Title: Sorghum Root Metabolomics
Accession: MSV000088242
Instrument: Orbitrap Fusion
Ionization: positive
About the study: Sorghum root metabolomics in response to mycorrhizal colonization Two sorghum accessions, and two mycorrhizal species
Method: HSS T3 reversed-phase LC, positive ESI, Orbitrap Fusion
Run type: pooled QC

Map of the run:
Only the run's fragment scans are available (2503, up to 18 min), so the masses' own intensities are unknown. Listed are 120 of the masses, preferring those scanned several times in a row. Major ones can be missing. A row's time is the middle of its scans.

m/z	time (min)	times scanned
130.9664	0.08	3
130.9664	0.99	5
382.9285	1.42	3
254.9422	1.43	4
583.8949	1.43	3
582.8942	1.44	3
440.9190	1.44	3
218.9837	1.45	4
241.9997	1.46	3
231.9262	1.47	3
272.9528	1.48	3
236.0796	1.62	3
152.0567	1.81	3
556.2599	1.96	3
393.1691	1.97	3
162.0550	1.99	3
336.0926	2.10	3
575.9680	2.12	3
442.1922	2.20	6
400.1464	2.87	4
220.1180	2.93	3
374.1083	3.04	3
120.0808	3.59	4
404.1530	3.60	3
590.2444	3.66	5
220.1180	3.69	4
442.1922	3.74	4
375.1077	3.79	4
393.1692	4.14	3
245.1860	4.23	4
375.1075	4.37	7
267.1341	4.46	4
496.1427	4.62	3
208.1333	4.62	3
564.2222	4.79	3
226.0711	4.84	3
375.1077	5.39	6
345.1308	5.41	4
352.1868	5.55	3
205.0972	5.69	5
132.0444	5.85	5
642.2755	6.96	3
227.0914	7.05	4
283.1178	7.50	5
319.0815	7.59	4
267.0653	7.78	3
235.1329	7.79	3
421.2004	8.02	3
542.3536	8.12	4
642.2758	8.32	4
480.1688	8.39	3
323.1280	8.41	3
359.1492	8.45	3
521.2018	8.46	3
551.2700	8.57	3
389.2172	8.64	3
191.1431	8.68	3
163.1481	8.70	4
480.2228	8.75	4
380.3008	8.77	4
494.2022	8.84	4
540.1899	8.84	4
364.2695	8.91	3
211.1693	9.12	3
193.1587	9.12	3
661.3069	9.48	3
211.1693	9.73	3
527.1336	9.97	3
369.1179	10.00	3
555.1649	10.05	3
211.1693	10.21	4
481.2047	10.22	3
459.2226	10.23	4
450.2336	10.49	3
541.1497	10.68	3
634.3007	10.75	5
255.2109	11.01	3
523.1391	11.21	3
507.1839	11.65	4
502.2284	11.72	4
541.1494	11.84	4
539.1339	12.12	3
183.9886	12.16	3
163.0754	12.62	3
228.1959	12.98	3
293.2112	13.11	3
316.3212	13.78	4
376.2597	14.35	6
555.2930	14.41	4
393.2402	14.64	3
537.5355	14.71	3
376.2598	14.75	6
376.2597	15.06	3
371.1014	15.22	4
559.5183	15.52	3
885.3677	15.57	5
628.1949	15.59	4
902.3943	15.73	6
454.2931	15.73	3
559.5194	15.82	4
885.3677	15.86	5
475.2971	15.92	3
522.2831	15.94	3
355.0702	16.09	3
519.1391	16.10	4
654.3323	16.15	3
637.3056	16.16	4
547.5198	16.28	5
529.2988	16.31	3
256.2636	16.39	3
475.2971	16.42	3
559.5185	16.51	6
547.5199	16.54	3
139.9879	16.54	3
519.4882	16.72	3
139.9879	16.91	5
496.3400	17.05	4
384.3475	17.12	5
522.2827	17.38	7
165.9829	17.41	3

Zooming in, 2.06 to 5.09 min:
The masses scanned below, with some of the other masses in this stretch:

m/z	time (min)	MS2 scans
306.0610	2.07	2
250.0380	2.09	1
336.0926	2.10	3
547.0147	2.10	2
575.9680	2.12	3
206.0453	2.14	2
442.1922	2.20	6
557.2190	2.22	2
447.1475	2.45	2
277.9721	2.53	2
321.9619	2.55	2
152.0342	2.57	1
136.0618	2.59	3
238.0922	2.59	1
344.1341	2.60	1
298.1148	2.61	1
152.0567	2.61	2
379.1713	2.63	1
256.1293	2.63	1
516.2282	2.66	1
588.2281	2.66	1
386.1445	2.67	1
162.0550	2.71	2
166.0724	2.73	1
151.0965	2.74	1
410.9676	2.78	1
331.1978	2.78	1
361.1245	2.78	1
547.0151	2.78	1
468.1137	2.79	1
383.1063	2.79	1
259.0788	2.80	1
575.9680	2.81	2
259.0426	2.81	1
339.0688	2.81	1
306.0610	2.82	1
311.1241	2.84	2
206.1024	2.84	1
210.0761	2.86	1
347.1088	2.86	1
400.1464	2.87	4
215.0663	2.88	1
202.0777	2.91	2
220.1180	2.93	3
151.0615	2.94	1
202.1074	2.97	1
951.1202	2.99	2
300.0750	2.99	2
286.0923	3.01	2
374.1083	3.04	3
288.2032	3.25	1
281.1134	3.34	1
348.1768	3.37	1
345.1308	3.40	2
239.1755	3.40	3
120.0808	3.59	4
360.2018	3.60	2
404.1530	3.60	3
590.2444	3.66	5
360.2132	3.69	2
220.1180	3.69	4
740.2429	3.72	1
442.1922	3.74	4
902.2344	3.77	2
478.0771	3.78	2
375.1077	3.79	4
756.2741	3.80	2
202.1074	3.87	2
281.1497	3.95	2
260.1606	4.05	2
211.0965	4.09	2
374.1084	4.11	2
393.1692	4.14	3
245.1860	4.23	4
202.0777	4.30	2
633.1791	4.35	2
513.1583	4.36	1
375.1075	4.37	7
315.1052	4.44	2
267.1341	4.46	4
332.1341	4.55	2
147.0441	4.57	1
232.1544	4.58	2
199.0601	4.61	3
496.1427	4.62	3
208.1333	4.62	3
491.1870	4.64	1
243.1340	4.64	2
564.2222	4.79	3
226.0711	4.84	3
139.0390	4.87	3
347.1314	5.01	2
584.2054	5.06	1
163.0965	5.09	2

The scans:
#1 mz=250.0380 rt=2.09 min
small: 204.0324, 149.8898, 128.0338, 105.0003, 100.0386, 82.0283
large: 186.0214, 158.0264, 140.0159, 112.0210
C8H12NO6S+; most likely C8H11NO6S as [M+H]+. No structure assigned. Likely class: Carboxylic acids and derivatives.

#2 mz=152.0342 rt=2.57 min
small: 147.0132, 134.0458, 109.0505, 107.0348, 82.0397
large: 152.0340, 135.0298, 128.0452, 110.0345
Ion formula probably C7H6NO3+. Another ion of the same compound would help confirm this.

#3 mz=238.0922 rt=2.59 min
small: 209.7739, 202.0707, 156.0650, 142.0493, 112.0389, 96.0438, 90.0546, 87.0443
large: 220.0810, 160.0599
C8H16NO7+; most likely C8H15NO7 as [M+H]+. No structure assigned.
Ranked candidates for C8H15NO7 [M+H]+: 0.07 2-(2,3,4,5,6-pentahydroxyhexylideneamino)acetic acid, O=C(O)CN=CC(O)C(O)C(O)C(O)CO; 0.06 CC(NC(=O)C(O)C(O)C(O)CO)C(=O)O (in silico); 0.06 O=CC(NCC(=O)O)C(O)C(O)C(O)CO; 0.81 something else

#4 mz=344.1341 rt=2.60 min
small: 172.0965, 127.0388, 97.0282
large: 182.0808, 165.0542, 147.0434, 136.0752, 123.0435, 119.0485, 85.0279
The ion is C15H22NO8+.

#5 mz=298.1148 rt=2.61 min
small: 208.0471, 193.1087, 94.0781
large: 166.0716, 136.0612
Peaks explained: 166.0716 C6H8N5O+, 136.0612 C5H6N5+. The ion is C11H16N5O5+.

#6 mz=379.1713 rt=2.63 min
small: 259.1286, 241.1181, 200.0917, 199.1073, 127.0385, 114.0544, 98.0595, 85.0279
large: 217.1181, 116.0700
Losses from the precursor: C6H10O5 to 217.1181, C6H12O6 to 199.1073. C15H27N2O9+; most likely C15H26N2O9 as [M+H]+. No structure assigned.

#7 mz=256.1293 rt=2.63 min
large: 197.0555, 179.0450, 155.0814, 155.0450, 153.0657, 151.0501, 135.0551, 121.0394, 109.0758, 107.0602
Losses from the precursor: C3H9N to 197.0555. Ion formula probably C11H18N3O4+.

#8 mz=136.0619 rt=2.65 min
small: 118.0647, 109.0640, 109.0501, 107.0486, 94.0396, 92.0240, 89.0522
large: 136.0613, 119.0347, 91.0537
Losses from the precursor: NH3 to 119.0347. Fragments: 119.0347 C5H3N4+, 94.0396 C4H4N3+, 92.0240 C4H2N3+. The ion is C5H6N5+.

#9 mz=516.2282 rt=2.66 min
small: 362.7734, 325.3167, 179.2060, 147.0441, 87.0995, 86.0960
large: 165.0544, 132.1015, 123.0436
Ion formula probably C20H38NO14+. A better scan would help confirm this.

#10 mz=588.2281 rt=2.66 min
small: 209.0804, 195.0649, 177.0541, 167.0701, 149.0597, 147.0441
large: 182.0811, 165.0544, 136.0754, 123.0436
By mass alone: 167.0701 C9H11O3+, 136.0754 C8H10NO+, 123.0436 C7H7O2+. No confident formula. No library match.

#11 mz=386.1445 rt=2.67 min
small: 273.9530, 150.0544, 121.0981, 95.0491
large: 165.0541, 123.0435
The ion is C17H24NO9+.

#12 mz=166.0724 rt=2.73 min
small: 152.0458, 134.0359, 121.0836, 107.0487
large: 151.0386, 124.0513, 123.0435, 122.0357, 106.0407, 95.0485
By mass alone: 123.0435 C7H7O2+, 107.0487 C7H7O+, 95.0485 C6H7O+. No confident formula. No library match.

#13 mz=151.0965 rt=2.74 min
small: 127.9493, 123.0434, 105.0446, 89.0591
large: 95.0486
C6H15O4+; most likely C6H14O4 as [M+H]+. No structure assigned.

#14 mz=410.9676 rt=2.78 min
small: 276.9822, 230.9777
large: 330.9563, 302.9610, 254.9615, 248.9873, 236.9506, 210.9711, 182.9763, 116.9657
Likely inorganic or metal-containing ion.

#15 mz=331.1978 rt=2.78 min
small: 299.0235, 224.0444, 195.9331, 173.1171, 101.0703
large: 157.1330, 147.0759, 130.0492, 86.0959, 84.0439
Fragment formulas: 157.1330 C8H17N2O+, 147.0759 C5H11N2O3+, 130.0492 C5H8NO3+, 86.0959 C5H12N+. C14H27N4O5+; most likely C14H26N4O5 as [M+H]+. No structure assigned.
Ranked candidates for C14H26N4O5 [M+H]+: 0.25 Ala-Leu-Gln, CC(C)CC(NC(=O)C(C)N)C(=O)NC(CCC(N)=O)C(=O)O; 0.11 Ala-Ile-Gln, CCC(C)C(NC(=O)C(C)N)C(=O)NC(CCC(N)=O)C(=O)O; 0.64 something else

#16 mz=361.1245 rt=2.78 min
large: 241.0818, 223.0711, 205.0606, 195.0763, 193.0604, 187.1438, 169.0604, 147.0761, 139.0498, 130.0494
By mass alone: 169.0604 C7H9N2O3+, 147.0761 C5H11N2O3+, 139.0498 C6H7N2O2+, 130.0494 C5H8NO3+. No confident formula. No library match.

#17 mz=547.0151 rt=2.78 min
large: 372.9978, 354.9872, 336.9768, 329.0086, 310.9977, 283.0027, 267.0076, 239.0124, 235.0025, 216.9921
Tentative formulas, best first: C21H16NaO14S+, score 0.09. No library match.

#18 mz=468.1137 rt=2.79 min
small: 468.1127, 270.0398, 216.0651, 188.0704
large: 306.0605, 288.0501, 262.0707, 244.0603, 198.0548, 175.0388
Losses from the precursor: C6H10O5 to 306.0605, C6H12O6 to 288.0501. Assigned product ions: 288.0501 C14H10NO6+, 244.0603 C13H10NO4+. Ion formula probably C20H22NO12+.

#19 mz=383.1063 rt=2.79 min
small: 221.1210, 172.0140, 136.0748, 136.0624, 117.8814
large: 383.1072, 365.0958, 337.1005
Losses from the precursor: CH2O2 to 337.1005. By mass alone: 136.0748 C8H10NO+. Tentative formulas, best first: C19H17FN4O2P+, score 0.21. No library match.

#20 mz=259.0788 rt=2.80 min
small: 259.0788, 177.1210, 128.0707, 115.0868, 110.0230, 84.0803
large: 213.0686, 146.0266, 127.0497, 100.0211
By mass alone: 127.0497 C5H7N2O2+, 110.0230 C5H4NO2+, 84.0803 C5H10N+. No confident formula. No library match.

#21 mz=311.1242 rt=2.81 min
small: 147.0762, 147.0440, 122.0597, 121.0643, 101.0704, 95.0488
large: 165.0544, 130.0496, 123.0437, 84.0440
Assigned product ions: 130.0496 C5H8NO3+, 123.0437 C7H7O2+. C14H19N2O6+; most likely C14H18N2O6 as [M+H]+. No structure assigned.
Ranked candidates for C14H18N2O6 [M+H]+: 0.14 NC(CCC(=O)NC(CC(=O)O)c1ccc(O)cc1)C(=O)O (in silico); 0.86 something else

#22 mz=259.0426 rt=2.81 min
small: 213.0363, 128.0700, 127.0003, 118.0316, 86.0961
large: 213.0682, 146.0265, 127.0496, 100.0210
By mass alone: 127.0496 C5H7N2O2+. No confident formula. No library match.

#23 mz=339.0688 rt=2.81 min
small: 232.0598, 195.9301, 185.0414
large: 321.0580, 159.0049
Losses from the precursor: H2O to 321.0580, C6H12O6 to 159.0049. C13H16NaO9+; most likely C13H16O9 as [M+Na]+. No structure assigned.

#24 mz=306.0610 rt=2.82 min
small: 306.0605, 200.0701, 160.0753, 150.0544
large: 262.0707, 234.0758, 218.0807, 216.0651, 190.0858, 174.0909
Assigned ions: 262.0707 C13H12NO5+, 218.0807 C12H12NO3+, 216.0651 C12H10NO3+, 174.0909 C11H12NO+. Formula only (level 4): ion C14H12NO7+; adduct uncertain.

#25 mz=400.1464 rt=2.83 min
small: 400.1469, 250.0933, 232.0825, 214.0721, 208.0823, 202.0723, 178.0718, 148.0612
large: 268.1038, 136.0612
C15H22N5O8+; most likely C15H21N5O8 as [M+H]+. No structure assigned.
Ranked candidates for C15H21N5O8 [M+H]+: 0.15 OCC1OC(Nc2ncnc3c2ncn3C2OC(CO)C(O)C2O)C(O)C1O; 0.04 Nc1ncnc2c1ncn2C1OC(COC2OC(CO)C(O)C2O)C(O)C1O; 0.81 something else

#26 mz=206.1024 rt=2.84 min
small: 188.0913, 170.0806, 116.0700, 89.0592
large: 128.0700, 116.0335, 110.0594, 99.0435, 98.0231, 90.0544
C8H16NO5+; most likely C8H15NO5 as [M+H]+. No structure assigned.
Ranked candidates for C8H15NO5 [M+H]+: 0.39 3-[(2,3-dihydroxy-3-methylbutanoyl)amino]propanoic acid, CC(C)(O)C(O)C(=O)NCCC(=O)O; 0.09 3-[(2,4-dihydroxy-3-methylbutanoyl)amino]propanoic acid, CC(CO)C(O)C(=O)NCCC(=O)O; 0.52 something else

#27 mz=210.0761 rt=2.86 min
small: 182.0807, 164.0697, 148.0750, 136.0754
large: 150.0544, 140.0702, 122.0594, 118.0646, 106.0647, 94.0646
C10H12NO4+; most likely C10H11NO4 as [M+H]+. No structure assigned.

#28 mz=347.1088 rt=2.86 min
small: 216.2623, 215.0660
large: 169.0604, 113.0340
C13H19N2O9+; most likely C13H18N2O9 as [M+H]+. No structure assigned. Likely class: Pyrimidine nucleosides.

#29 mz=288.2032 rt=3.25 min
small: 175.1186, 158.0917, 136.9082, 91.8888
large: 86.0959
Assigned product ions: 175.1186 C6H15N4O2+, 86.0959 C5H12N+. C12H26N5O3+; most likely C12H25N5O3 as [M+H]+. No structure assigned.
Ranked candidates for C12H25N5O3 [M+H]+: 0.07 isoleucylarginine, CCC(C)C(N)C(=O)NC(CCCN=C(N)N)C(=O)O; 0.04 LR dipeptide, CC(C)CC(N)C(=O)NC(CCCN=C(N)N)C(=O)O; 0.89 something else

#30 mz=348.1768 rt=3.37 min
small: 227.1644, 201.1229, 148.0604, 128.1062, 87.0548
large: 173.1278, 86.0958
C14H26N3O7+; most likely C14H25N3O7 as [M+H]+. No structure assigned. Likely class: Polypeptides.
Ranked candidates for C14H25N3O7 [M+H]+: 0.17 Leu-Ser-Glu, CC(C)CC(N)C(=O)NC(CO)C(=O)NC(CCC(=O)O)C(=O)O; 0.83 something else

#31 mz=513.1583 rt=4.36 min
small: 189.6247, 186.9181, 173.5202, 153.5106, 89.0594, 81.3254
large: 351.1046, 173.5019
Losses from the precursor: C6H10O5 to 351.1046. Assigned ions: 351.1046 C15H20NaO8+, 89.0594 C4H9O2+. Ion formula probably C21H30NaO13+.

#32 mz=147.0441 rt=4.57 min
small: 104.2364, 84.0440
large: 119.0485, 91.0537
Losses from the precursor: CO to 119.0485. Assigned product ions: 119.0485 C8H7O+, 91.0537 C7H7+. The ion is C9H7O2+.

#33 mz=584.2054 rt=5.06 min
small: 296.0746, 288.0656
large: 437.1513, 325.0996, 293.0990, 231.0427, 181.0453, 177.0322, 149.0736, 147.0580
C21H38N5O10S2+; most likely C21H37N5O10S2 as [M+H]+. No structure assigned. Likely class: Carboxylic acids and derivatives.
Ranked candidates for C21H37N5O10S2 [M+H]+: 0.20 CC(C)(CO)C(O)C(=O)NCCC(=O)NCCSSCC(NC(=O)CCC(N)C(=O)O)C(=O)NCC(=O)O (in silico); 0.80 something else

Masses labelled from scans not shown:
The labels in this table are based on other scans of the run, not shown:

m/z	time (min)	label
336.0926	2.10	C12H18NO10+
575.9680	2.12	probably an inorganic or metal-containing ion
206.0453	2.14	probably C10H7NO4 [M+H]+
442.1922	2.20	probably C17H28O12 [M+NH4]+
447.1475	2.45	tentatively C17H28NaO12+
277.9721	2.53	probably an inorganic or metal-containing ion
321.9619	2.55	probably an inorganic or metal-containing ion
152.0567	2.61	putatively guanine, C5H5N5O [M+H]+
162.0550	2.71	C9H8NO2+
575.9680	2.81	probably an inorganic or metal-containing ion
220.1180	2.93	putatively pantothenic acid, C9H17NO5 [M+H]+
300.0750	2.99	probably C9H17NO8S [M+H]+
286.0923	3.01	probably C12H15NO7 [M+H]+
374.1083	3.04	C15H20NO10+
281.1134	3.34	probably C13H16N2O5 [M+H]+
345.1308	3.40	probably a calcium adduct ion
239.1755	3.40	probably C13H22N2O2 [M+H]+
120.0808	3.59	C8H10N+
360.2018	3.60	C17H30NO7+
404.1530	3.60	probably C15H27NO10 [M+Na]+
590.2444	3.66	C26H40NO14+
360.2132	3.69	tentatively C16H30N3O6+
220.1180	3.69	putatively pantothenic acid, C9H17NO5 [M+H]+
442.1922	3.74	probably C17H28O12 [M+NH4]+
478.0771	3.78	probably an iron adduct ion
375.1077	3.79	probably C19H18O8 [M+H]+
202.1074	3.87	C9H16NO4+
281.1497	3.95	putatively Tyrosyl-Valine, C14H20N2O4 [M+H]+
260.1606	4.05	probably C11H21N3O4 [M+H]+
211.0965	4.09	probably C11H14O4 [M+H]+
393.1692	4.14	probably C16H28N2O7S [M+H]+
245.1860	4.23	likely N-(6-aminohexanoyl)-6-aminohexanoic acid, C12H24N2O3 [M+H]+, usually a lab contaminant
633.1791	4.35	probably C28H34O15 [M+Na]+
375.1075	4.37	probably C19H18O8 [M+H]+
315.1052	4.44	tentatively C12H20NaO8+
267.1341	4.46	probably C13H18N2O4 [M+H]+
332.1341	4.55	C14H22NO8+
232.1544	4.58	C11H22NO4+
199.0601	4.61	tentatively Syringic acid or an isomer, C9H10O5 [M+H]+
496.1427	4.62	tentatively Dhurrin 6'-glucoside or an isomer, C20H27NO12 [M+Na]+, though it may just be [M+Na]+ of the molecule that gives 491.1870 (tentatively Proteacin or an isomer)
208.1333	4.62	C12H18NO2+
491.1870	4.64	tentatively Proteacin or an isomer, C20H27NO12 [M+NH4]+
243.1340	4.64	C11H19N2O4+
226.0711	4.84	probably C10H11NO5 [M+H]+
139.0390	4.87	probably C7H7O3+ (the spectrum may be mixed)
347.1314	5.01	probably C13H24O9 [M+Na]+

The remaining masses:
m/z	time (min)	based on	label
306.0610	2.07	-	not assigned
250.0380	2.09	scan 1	probably C8H11NO6S [M+H]+
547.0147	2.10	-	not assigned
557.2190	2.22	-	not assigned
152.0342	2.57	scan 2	tentatively C7H6NO3+
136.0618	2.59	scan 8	probably C5H6N5+
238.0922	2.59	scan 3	probably C8H15NO7 [M+H]+
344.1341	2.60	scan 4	C15H22NO8+
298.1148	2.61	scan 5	C11H16N5O5+
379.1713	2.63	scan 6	probably C15H26N2O9 [M+H]+
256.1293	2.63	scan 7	tentatively C11H18N3O4+
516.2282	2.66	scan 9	tentatively C20H38NO14+
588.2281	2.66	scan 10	not assigned
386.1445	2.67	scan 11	C17H24NO9+
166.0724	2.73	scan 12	not assigned
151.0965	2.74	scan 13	probably C6H14O4 [M+H]+
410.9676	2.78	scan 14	probably an inorganic or metal-containing ion
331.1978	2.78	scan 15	probably C14H26N4O5 [M+H]+
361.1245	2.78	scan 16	not assigned
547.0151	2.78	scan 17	not assigned
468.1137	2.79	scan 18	tentatively C20H22NO12+
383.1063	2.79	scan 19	not assigned
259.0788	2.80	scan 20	not assigned
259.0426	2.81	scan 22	not assigned
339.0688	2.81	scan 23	probably C13H16O9 [M+Na]+
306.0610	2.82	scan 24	C14H12NO7+
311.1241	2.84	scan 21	probably C14H18N2O6 [M+H]+
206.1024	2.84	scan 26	probably C8H15NO5 [M+H]+
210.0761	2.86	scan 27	probably C10H11NO4 [M+H]+
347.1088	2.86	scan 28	probably C13H18N2O9 [M+H]+
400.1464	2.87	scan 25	probably C15H21N5O8 [M+H]+
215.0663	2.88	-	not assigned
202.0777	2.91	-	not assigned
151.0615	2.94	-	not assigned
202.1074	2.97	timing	probably [M+H-H2O]+ of the molecule that gives 220.1180 (putatively pantothenic acid)
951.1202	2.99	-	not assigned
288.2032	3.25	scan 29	probably C12H25N5O3 [M+H]+
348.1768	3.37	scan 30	probably C14H25N3O7 [M+H]+
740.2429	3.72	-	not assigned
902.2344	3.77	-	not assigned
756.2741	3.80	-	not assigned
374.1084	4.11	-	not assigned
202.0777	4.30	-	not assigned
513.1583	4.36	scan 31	tentatively C21H30NaO13+
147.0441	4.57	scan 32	C9H7O2+
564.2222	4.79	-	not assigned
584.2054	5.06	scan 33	probably C21H37N5O10S2 [M+H]+
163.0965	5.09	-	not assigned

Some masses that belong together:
- At 2.93 min, 2 masses probably come from one molecule, putatively pantothenic acid (C9H17NO5): 220.1180 [M+H]+ and 202.1074 [M+H-H2O]+.